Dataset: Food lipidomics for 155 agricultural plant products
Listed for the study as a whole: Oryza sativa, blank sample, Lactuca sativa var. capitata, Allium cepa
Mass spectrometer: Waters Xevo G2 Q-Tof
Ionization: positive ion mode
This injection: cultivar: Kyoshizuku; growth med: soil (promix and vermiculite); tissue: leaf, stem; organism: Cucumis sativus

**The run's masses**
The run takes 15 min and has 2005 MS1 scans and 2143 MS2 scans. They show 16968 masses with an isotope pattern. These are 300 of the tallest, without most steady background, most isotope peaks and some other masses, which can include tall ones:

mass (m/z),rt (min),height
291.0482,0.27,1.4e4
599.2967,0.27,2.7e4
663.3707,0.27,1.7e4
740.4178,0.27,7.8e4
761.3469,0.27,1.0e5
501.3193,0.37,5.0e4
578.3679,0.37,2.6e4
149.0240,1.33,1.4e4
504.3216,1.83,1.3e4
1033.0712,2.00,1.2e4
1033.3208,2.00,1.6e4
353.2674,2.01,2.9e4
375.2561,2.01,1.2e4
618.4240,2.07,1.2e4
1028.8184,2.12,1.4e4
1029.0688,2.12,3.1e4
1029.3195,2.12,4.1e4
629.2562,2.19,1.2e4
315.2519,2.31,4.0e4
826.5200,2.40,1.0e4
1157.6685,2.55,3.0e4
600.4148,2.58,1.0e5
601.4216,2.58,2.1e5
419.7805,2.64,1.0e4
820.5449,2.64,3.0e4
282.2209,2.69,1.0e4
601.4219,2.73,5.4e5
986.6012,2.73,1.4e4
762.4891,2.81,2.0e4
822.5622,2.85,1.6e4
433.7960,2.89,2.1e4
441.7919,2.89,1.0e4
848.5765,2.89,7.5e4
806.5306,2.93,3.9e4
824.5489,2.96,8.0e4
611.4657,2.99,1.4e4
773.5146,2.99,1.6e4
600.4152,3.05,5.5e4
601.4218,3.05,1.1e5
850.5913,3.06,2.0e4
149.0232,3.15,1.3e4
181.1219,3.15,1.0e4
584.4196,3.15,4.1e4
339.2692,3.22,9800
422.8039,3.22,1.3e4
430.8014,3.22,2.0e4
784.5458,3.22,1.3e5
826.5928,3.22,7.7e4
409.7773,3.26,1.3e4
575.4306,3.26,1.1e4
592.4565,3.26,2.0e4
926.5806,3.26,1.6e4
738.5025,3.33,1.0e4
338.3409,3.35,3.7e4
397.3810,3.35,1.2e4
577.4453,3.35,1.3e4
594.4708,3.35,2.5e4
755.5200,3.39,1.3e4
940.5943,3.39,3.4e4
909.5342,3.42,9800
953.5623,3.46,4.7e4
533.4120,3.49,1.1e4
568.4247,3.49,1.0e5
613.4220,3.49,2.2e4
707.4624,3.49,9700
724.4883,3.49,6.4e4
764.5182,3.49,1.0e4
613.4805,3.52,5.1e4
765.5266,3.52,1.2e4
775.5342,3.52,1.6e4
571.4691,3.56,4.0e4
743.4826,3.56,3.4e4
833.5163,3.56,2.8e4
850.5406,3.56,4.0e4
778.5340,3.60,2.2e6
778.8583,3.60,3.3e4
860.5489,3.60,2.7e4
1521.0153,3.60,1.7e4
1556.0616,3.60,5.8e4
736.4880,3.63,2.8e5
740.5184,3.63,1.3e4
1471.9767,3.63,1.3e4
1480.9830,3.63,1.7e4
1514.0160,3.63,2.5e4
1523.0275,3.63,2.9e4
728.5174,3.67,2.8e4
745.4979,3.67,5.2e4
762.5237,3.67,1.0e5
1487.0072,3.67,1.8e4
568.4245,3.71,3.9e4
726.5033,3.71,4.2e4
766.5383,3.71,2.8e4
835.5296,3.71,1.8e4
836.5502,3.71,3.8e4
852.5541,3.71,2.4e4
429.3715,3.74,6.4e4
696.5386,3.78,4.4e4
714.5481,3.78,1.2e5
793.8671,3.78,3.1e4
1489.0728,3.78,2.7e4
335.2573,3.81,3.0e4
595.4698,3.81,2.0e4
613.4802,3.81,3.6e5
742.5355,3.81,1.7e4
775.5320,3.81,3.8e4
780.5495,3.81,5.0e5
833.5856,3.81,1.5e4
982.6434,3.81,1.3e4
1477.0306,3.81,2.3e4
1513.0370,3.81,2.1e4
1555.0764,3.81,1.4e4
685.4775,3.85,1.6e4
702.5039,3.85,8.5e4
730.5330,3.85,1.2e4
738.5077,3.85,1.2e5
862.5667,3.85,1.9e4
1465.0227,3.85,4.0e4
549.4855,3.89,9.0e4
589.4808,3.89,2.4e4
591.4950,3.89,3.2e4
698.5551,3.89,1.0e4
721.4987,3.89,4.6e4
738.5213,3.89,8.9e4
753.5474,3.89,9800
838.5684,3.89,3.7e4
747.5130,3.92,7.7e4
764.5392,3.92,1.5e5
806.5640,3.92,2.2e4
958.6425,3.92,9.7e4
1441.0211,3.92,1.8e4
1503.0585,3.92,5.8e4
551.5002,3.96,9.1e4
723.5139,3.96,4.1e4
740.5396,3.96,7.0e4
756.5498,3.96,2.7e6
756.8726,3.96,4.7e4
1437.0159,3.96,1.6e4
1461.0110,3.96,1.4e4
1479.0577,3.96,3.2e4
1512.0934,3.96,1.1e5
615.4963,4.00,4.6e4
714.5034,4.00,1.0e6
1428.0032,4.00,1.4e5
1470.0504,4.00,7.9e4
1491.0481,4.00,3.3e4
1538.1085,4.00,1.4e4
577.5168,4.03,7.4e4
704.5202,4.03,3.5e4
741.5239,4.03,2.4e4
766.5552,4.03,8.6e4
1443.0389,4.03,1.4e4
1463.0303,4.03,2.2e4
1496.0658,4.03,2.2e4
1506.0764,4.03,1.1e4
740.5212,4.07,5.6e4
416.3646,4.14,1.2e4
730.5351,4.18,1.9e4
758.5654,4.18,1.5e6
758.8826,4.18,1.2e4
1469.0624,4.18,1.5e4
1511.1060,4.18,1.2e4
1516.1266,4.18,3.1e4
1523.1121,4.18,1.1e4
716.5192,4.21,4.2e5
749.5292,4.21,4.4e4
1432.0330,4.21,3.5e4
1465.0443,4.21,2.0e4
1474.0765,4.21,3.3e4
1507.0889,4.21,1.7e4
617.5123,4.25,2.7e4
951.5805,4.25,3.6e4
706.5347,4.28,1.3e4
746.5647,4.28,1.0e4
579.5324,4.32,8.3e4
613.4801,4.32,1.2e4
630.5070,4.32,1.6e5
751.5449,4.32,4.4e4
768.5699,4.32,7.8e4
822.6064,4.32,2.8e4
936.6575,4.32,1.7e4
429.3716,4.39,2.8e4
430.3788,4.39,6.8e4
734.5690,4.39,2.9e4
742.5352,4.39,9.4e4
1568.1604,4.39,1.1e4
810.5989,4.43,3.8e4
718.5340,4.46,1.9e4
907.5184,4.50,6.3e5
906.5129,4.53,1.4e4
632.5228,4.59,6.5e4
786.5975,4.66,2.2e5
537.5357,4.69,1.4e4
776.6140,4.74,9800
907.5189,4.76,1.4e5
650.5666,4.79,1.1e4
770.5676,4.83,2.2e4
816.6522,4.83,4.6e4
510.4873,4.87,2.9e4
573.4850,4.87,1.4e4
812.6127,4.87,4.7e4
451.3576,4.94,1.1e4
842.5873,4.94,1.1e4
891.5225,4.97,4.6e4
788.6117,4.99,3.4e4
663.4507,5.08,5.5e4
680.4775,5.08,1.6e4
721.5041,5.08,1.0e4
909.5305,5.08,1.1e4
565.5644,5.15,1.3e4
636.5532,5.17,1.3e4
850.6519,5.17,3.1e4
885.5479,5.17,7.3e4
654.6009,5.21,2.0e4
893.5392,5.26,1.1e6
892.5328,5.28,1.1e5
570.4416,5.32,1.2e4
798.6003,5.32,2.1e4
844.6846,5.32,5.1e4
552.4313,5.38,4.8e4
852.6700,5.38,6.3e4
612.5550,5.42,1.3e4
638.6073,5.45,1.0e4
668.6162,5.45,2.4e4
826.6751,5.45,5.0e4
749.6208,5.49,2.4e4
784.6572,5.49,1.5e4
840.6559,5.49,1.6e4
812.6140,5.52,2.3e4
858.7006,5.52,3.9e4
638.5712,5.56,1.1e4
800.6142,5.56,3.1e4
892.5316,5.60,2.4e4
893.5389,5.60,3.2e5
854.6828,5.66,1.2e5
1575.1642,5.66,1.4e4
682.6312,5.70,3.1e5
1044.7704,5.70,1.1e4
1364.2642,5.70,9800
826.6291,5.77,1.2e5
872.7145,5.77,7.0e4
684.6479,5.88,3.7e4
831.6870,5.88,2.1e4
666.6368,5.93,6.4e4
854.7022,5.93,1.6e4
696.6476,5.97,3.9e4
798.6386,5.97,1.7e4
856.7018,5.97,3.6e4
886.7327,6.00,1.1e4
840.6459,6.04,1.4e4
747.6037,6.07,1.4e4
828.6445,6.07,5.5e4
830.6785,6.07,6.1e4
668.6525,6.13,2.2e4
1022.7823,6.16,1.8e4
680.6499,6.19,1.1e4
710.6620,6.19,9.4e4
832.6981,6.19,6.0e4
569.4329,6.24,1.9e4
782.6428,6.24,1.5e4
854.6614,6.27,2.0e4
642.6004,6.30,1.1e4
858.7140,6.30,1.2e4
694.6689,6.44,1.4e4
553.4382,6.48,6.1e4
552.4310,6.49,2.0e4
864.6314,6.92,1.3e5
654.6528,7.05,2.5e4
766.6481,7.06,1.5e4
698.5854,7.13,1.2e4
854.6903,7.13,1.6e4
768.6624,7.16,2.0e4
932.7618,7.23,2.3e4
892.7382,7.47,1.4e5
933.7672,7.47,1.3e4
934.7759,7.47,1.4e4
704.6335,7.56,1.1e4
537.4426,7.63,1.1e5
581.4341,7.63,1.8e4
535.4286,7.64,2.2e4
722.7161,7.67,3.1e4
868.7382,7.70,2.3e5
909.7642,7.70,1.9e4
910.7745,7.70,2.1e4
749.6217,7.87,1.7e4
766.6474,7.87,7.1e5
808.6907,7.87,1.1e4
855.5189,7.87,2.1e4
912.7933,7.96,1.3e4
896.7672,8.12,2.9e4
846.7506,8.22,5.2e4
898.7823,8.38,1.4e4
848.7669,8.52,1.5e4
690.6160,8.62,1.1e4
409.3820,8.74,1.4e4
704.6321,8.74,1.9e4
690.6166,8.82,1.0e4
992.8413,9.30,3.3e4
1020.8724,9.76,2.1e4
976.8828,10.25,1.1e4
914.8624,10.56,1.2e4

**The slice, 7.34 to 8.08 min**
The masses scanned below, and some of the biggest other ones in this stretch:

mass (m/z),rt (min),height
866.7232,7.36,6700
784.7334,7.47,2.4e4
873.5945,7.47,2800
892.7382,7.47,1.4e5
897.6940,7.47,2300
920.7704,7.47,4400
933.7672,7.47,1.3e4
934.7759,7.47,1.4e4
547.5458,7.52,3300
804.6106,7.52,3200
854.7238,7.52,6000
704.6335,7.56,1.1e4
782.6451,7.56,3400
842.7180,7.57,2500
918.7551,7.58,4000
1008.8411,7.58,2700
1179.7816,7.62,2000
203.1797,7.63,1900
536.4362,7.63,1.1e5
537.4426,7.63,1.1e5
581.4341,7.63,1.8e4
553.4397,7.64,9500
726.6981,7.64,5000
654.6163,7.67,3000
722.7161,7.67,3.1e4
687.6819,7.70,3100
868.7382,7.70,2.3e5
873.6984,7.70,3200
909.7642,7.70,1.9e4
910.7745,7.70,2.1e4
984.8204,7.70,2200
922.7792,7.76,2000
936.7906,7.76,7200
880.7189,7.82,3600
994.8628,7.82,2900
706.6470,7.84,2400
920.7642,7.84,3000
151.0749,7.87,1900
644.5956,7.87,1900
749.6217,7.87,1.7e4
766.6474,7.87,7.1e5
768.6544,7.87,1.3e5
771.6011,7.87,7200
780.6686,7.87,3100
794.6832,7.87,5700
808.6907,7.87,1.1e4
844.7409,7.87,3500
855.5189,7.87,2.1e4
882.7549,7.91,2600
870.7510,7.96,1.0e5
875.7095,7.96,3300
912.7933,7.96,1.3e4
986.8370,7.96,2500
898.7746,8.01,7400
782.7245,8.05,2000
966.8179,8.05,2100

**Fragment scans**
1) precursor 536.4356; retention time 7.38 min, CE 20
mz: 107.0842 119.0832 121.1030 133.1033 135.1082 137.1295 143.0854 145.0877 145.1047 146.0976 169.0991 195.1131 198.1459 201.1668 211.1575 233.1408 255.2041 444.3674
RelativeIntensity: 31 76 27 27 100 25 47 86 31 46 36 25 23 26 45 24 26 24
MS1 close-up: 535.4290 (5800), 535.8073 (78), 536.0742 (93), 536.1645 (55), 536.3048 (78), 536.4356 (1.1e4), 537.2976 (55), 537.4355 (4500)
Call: Tentative composition C40H55+. What was isolated is the M+1 isotope of that ion.

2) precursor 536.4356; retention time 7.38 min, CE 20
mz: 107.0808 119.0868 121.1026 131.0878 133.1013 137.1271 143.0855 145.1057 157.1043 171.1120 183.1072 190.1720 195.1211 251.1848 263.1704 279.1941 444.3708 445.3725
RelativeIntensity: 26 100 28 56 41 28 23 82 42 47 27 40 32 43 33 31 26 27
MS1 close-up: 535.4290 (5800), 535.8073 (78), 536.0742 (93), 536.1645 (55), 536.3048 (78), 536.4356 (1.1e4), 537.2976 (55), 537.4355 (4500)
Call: Tentative composition C40H55+. What was isolated is the M+1 isotope of that ion.

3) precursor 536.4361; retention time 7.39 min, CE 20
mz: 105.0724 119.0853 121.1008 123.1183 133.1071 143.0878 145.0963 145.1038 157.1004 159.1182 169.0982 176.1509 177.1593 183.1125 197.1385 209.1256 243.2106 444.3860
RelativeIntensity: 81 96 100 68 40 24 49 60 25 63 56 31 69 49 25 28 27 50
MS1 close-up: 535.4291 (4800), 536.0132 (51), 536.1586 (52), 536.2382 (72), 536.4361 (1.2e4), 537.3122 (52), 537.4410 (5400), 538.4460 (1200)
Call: Tentative composition C40H55+. What was isolated is the M+1 isotope of that ion.

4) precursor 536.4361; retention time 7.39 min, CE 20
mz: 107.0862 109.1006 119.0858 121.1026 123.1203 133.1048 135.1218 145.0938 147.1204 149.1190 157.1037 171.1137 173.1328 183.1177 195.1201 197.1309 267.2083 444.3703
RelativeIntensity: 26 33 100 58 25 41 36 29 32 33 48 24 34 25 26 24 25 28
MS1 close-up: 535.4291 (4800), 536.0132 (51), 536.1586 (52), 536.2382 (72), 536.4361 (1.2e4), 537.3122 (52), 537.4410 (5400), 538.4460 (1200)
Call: Tentative composition C40H55+. What was isolated is the M+1 isotope of that ion.

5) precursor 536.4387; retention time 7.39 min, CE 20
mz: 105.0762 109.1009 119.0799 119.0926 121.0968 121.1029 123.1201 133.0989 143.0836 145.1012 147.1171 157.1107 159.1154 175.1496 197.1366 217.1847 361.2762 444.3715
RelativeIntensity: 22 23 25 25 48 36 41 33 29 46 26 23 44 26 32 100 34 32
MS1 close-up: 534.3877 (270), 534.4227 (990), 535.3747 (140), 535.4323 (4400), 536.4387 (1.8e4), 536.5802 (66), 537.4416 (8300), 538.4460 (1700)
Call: Tentative composition C40H55+. What was isolated is the M+1 isotope of that ion.

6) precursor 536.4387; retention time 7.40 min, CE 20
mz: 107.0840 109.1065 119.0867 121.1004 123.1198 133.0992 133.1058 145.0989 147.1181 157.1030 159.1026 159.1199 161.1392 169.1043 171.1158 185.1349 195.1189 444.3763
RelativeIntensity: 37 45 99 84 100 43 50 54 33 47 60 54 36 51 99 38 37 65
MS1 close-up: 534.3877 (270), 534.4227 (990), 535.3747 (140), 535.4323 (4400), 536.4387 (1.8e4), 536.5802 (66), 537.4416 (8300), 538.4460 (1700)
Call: Fragments with one fitting formula: 161.1392 C6H17N4O+. No formula scored well. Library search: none.

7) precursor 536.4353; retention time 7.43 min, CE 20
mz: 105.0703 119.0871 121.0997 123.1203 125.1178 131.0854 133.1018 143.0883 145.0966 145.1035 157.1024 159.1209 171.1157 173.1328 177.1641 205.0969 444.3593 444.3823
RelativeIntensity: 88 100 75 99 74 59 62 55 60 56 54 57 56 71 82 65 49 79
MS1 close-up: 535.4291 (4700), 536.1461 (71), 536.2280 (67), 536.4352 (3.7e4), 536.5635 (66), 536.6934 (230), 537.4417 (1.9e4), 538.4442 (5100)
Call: Tentative composition C40H55+. What was isolated is the M+1 isotope of that ion.

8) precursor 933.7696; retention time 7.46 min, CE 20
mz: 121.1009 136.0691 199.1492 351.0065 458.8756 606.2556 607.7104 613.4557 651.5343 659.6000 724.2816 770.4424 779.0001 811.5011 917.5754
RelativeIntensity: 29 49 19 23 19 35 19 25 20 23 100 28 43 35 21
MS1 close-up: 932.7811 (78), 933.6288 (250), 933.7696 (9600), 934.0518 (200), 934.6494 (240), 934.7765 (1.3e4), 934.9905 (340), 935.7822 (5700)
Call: The ion is C59H101N2O6+. Another ion of the same compound would help confirm this. Some main peaks are unassigned, so the spectrum may be mixed.

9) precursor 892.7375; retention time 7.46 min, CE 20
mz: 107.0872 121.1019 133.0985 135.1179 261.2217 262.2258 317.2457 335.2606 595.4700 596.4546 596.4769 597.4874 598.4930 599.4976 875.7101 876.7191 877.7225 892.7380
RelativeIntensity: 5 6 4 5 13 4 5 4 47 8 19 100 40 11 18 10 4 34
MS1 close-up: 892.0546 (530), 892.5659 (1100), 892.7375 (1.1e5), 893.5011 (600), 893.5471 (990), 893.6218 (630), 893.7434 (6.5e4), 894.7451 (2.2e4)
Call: Level 3: TG 54:8 | C57H94O6 | [M+NH4]+. Sum composition; the individual chains are not resolved.

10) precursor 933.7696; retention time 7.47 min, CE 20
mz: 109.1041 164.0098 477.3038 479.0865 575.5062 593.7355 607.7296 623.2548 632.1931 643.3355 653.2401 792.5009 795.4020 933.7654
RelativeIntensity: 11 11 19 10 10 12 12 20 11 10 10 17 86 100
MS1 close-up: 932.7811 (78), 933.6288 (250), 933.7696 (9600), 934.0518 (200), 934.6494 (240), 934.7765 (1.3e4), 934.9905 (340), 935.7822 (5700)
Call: The ion is C59H101N2O6+. Another ion of the same compound would help confirm this.

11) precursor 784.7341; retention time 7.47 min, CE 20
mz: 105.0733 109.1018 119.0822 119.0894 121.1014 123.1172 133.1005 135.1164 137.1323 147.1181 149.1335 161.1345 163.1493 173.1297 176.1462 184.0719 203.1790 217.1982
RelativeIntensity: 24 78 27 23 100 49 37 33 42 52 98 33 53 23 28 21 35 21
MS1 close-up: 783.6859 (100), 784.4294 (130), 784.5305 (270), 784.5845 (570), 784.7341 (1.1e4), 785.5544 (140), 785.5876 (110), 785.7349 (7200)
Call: Fragments with one fitting formula: 163.1493 C12H19+, 149.1335 C11H17+, 123.1172 C9H15+, 109.1018 C8H13+. No formula scored well. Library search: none.

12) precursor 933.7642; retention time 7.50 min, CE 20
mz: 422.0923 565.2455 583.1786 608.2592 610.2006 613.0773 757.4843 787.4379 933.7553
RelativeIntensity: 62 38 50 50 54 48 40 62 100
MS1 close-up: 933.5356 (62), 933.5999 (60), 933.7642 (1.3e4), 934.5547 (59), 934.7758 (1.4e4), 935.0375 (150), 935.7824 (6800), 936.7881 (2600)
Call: The ion is C59H101N2O6+. Another ion of the same compound would help confirm this. Some main peaks are unassigned, so the spectrum may be mixed.

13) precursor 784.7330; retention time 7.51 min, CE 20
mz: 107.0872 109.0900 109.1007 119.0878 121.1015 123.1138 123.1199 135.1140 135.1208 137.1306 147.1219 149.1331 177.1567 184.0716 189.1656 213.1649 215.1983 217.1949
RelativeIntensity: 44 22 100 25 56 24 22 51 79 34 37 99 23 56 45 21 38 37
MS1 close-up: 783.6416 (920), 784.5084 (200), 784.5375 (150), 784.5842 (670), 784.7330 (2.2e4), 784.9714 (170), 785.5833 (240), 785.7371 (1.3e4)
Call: Fragments with one fitting formula: 149.1331 C11H17+, 107.0872 C8H11+. No formula scored well. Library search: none.

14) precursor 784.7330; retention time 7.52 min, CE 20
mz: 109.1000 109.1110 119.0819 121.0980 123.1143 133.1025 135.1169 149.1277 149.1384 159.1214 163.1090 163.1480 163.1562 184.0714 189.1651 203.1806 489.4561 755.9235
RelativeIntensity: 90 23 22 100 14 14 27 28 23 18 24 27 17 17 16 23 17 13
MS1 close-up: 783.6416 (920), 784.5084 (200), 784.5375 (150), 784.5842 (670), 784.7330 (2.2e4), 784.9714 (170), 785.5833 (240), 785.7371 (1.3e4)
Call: Fragments with one fitting formula: 163.1562 C6H19N4O+, 149.1384 C5H17N4O+. No formula scored well. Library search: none.

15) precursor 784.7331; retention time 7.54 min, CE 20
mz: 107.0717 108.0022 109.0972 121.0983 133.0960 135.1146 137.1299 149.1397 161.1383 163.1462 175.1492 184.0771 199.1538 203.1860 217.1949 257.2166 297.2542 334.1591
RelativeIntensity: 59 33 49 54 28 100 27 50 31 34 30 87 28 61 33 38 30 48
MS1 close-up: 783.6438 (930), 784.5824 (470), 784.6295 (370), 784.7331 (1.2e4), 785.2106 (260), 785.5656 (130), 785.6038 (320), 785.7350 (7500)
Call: Fragments with one fitting formula: 149.1397 C5H17N4O+, 133.0960 C5H13N2O2+. No formula scored well. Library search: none.

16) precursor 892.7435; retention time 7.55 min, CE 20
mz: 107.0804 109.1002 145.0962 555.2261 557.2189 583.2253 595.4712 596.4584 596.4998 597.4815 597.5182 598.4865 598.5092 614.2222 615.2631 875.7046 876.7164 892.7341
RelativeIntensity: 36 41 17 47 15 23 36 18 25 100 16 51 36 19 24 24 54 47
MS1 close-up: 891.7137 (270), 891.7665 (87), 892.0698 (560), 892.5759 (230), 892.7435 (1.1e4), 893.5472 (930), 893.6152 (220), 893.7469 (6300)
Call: Tentative composition C57H98NO6+.

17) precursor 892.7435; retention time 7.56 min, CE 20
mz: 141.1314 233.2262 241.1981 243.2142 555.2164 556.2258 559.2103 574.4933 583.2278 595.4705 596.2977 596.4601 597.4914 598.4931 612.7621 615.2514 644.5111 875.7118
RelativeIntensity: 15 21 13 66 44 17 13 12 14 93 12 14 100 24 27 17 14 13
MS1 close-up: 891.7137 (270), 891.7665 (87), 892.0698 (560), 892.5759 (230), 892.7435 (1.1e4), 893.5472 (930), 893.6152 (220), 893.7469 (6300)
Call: Losses from the precursor: NH3 to 875.7118. C57H98NO6+; most likely C57H94O6 as [M+NH4]+. No structure assigned.

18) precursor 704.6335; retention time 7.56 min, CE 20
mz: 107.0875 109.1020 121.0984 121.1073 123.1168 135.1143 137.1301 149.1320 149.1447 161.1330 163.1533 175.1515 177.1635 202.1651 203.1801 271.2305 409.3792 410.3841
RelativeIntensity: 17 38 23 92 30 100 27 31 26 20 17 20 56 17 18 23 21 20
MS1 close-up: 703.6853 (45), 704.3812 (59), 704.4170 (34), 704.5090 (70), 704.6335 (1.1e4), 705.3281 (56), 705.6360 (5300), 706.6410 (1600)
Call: Tentative composition C48H82NO2+. Some main peaks are unassigned, so the spectrum may be mixed.

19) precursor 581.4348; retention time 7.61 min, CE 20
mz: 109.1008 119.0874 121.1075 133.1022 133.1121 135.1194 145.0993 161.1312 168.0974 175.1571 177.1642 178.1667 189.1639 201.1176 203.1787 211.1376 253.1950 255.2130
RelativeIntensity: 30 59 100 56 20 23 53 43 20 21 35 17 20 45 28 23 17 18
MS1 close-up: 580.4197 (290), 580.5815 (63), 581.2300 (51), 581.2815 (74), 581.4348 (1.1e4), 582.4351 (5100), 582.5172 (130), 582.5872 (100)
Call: Tentative composition C41H57O2+. This scan alone may not settle the call. Some main peaks are unassigned, so the spectrum may be mixed.

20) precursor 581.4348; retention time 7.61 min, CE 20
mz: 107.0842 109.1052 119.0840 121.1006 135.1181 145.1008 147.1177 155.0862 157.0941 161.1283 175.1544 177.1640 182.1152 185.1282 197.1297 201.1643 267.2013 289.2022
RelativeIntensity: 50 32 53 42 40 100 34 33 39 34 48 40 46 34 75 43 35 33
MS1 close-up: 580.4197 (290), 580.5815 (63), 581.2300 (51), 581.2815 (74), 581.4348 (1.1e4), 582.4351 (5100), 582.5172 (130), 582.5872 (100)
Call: Tentative composition C41H57O2+. Some main peaks are unassigned, so the spectrum may be mixed.

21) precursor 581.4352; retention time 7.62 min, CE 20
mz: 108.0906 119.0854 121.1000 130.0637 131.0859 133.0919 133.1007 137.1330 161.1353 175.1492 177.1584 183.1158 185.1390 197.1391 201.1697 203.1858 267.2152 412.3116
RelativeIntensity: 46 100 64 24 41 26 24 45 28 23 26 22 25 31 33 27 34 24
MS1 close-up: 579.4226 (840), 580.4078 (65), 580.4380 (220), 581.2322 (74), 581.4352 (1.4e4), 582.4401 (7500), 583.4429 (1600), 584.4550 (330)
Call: Tentative composition C41H57O2+. This scan alone may not settle the call. Some main peaks are unassigned, so the spectrum may be mixed.

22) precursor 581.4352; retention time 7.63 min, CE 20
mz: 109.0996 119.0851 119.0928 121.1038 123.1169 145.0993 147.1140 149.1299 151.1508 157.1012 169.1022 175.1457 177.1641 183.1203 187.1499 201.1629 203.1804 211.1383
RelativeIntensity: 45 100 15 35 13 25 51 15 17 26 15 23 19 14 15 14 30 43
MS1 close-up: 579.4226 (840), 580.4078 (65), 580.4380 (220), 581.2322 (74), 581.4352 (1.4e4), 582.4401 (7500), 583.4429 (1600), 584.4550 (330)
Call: Tentative composition C41H57O2+. This scan alone may not settle the call.
Structure candidates for C41H56O2 [M+H]+, most likely first:
CC(C)=CCCC(C)=CC(=O)C=CC(C)=CC=CC(C)=CC=CC=C(C)C=CC=C(C)C=CC1=C(C)CC(O)CC1(C)C, p=0.27
CC(C=CC=C(C)C=CC(=O)C1=C(C)CCCC1(C)C)=CC=CC=C(C)C=CC=C(C)C=CC1=C(C)CC(O)CC1(C)C, p=0.17
CC(C=CC=C(C)C=CC(=O)C1C(C)=CCCC1(C)C)=CC=CC=C(C)C=CC=C(C)C=CC1=C(C)CC(O)CC1(C)C, p=0.03
not listed, p=0.53

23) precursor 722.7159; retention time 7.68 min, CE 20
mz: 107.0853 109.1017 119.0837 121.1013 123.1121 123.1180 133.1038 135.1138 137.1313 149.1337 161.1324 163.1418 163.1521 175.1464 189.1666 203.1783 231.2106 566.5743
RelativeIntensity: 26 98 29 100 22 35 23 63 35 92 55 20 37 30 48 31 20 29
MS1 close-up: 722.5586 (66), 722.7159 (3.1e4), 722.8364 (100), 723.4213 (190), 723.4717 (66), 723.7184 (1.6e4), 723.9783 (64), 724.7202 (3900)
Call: Fragment formulas: 203.1783 C15H23+, 161.1324 C12H17+, 149.1337 C11H17+, 137.1313 C10H17+, 123.1180 C9H15+, 109.1017 C8H13+. Tentative composition C50H92NO+.
Structure candidates for C50H88O [M+NH4]+, most likely first:
Glycinoprenol 10, CC(=CCO)CCC=C(C)CCC=C(C)CCC=C(C)CCC=C(C)CCC=C(C)CCC=C(C)CCCC(C)CCCC(C)CCCC(C)C, p=0.19
C=C(C)C1CCC2(C)CCC3(C)C(CCC4C5(C)CCC(C(=O)CCCCCCCCCCCCCCCCCCC)C(C)(C)C5CCC43C)C12 (in silico), p=0.03
not listed, p=0.78

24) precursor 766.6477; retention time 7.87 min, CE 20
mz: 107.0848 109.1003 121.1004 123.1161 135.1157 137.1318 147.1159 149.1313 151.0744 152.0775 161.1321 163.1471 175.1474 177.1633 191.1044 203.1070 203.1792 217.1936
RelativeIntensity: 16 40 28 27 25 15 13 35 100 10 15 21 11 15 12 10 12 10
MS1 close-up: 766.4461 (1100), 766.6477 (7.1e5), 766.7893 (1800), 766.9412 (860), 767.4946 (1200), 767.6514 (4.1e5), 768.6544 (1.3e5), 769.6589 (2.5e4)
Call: C53H84NO2+; most likely C53H80O2 as [M+NH4]+. No structure assigned.
Structure candidates for C53H80O2 [M+NH4]+, most likely first:
Plastoquinone, CC(C)=CCCC(C)=CCCC(C)=CCCC(C)=CCCC(C)=CCCC(C)=CCCC(C)=CCCC(C)=CCCC(C)=CCC1=CC(=O)C(C)=C(C)C1=O, p=0.46
CC(C)=CCCC(C)=CCCC(C)=CCCC(C)=CCCC(C)=CCCC=C(C)CCC(C)=CCCC(C)=CCCC(C)=CCC1=CC(=O)C(C)=C(C)C1=O, p=0.04
not listed, p=0.50

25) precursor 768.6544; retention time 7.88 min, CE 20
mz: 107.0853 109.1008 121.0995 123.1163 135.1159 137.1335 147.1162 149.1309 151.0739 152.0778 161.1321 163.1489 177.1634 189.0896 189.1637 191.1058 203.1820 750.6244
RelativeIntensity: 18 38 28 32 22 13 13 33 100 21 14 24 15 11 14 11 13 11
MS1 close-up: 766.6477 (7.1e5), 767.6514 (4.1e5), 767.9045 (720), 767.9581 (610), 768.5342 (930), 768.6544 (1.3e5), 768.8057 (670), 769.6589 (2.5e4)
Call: Tentative composition C53H84NO2+. What was isolated is the M+2 isotope of that ion.

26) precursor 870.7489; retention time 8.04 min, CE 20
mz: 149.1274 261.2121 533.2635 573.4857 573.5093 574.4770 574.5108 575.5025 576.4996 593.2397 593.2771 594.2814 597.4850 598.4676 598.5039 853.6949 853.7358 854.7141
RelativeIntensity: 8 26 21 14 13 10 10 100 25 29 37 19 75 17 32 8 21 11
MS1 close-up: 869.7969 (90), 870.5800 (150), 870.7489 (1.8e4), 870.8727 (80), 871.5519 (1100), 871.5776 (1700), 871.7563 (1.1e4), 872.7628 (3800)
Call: The ion is C55H100NO6+.

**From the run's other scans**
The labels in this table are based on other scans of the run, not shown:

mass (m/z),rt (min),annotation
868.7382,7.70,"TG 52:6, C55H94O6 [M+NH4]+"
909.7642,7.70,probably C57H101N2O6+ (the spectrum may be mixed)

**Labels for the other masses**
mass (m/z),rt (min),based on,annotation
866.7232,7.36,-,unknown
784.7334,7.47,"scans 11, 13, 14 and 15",unknown
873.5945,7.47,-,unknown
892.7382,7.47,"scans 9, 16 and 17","TG 54:8, C57H94O6 [M+NH4]+"
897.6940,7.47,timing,probably [M+Na]+ of the molecule that gives 892.7382 (TG 54:8)
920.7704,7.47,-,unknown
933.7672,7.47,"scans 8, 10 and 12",probably C59H101N2O6+ (the spectrum may be mixed)
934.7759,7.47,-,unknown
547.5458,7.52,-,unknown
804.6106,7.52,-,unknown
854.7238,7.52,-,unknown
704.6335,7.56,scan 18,tentatively C48H82NO2+ (the spectrum may be mixed)
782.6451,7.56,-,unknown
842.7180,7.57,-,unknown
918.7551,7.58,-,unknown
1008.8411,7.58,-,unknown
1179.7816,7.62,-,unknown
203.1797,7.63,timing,probably an in-source fragment of the molecule that gives 581.4341 (tentatively C41H57O2+)
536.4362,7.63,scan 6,unknown
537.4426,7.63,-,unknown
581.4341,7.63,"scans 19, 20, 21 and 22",tentatively C41H57O2+ (the spectrum may be mixed)
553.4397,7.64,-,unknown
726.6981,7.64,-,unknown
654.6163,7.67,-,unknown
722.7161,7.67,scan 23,tentatively C50H92NO+
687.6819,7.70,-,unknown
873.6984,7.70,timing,probably [M+Na]+ of the molecule that gives 868.7382 (TG 52:6)
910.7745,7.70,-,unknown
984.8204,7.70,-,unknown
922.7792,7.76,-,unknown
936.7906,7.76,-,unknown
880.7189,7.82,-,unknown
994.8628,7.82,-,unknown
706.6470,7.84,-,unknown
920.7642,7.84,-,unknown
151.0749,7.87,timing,probably an in-source fragment of the molecule that gives 766.6474 (C53H80O2)
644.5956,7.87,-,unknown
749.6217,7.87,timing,probably [M+H]+ of the molecule that gives 766.6474 (C53H80O2)
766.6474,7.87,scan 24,probably C53H80O2 [M+NH4]+
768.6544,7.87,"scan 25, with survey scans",probably an isotope peak of 766.6474
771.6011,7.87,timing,probably [M+Na]+ of the molecule that gives 766.6474 (C53H80O2)
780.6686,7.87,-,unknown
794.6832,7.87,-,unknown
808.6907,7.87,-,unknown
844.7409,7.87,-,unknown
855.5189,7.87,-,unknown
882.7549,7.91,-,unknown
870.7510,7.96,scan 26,C55H100NO6+
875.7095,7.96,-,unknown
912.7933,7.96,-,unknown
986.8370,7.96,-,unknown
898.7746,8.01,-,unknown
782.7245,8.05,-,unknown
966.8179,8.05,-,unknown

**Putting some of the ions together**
- At 7.47 min, 2 masses probably come from one molecule, TG 54:8 (C57H94O6): 892.7382 [M+NH4]+ and 897.6940 [M+Na]+.
- At 7.70 min, 2 masses probably come from one molecule, TG 52:6 (C55H94O6): 868.7382 [M+NH4]+ and 873.6984 [M+Na]+.
- At 7.87 min, 4 masses probably come from one molecule, C53H80O2: 766.6474 [M+NH4]+, 749.6217 [M+H]+, 771.6011 [M+Na]+ and 151.0749 fragment.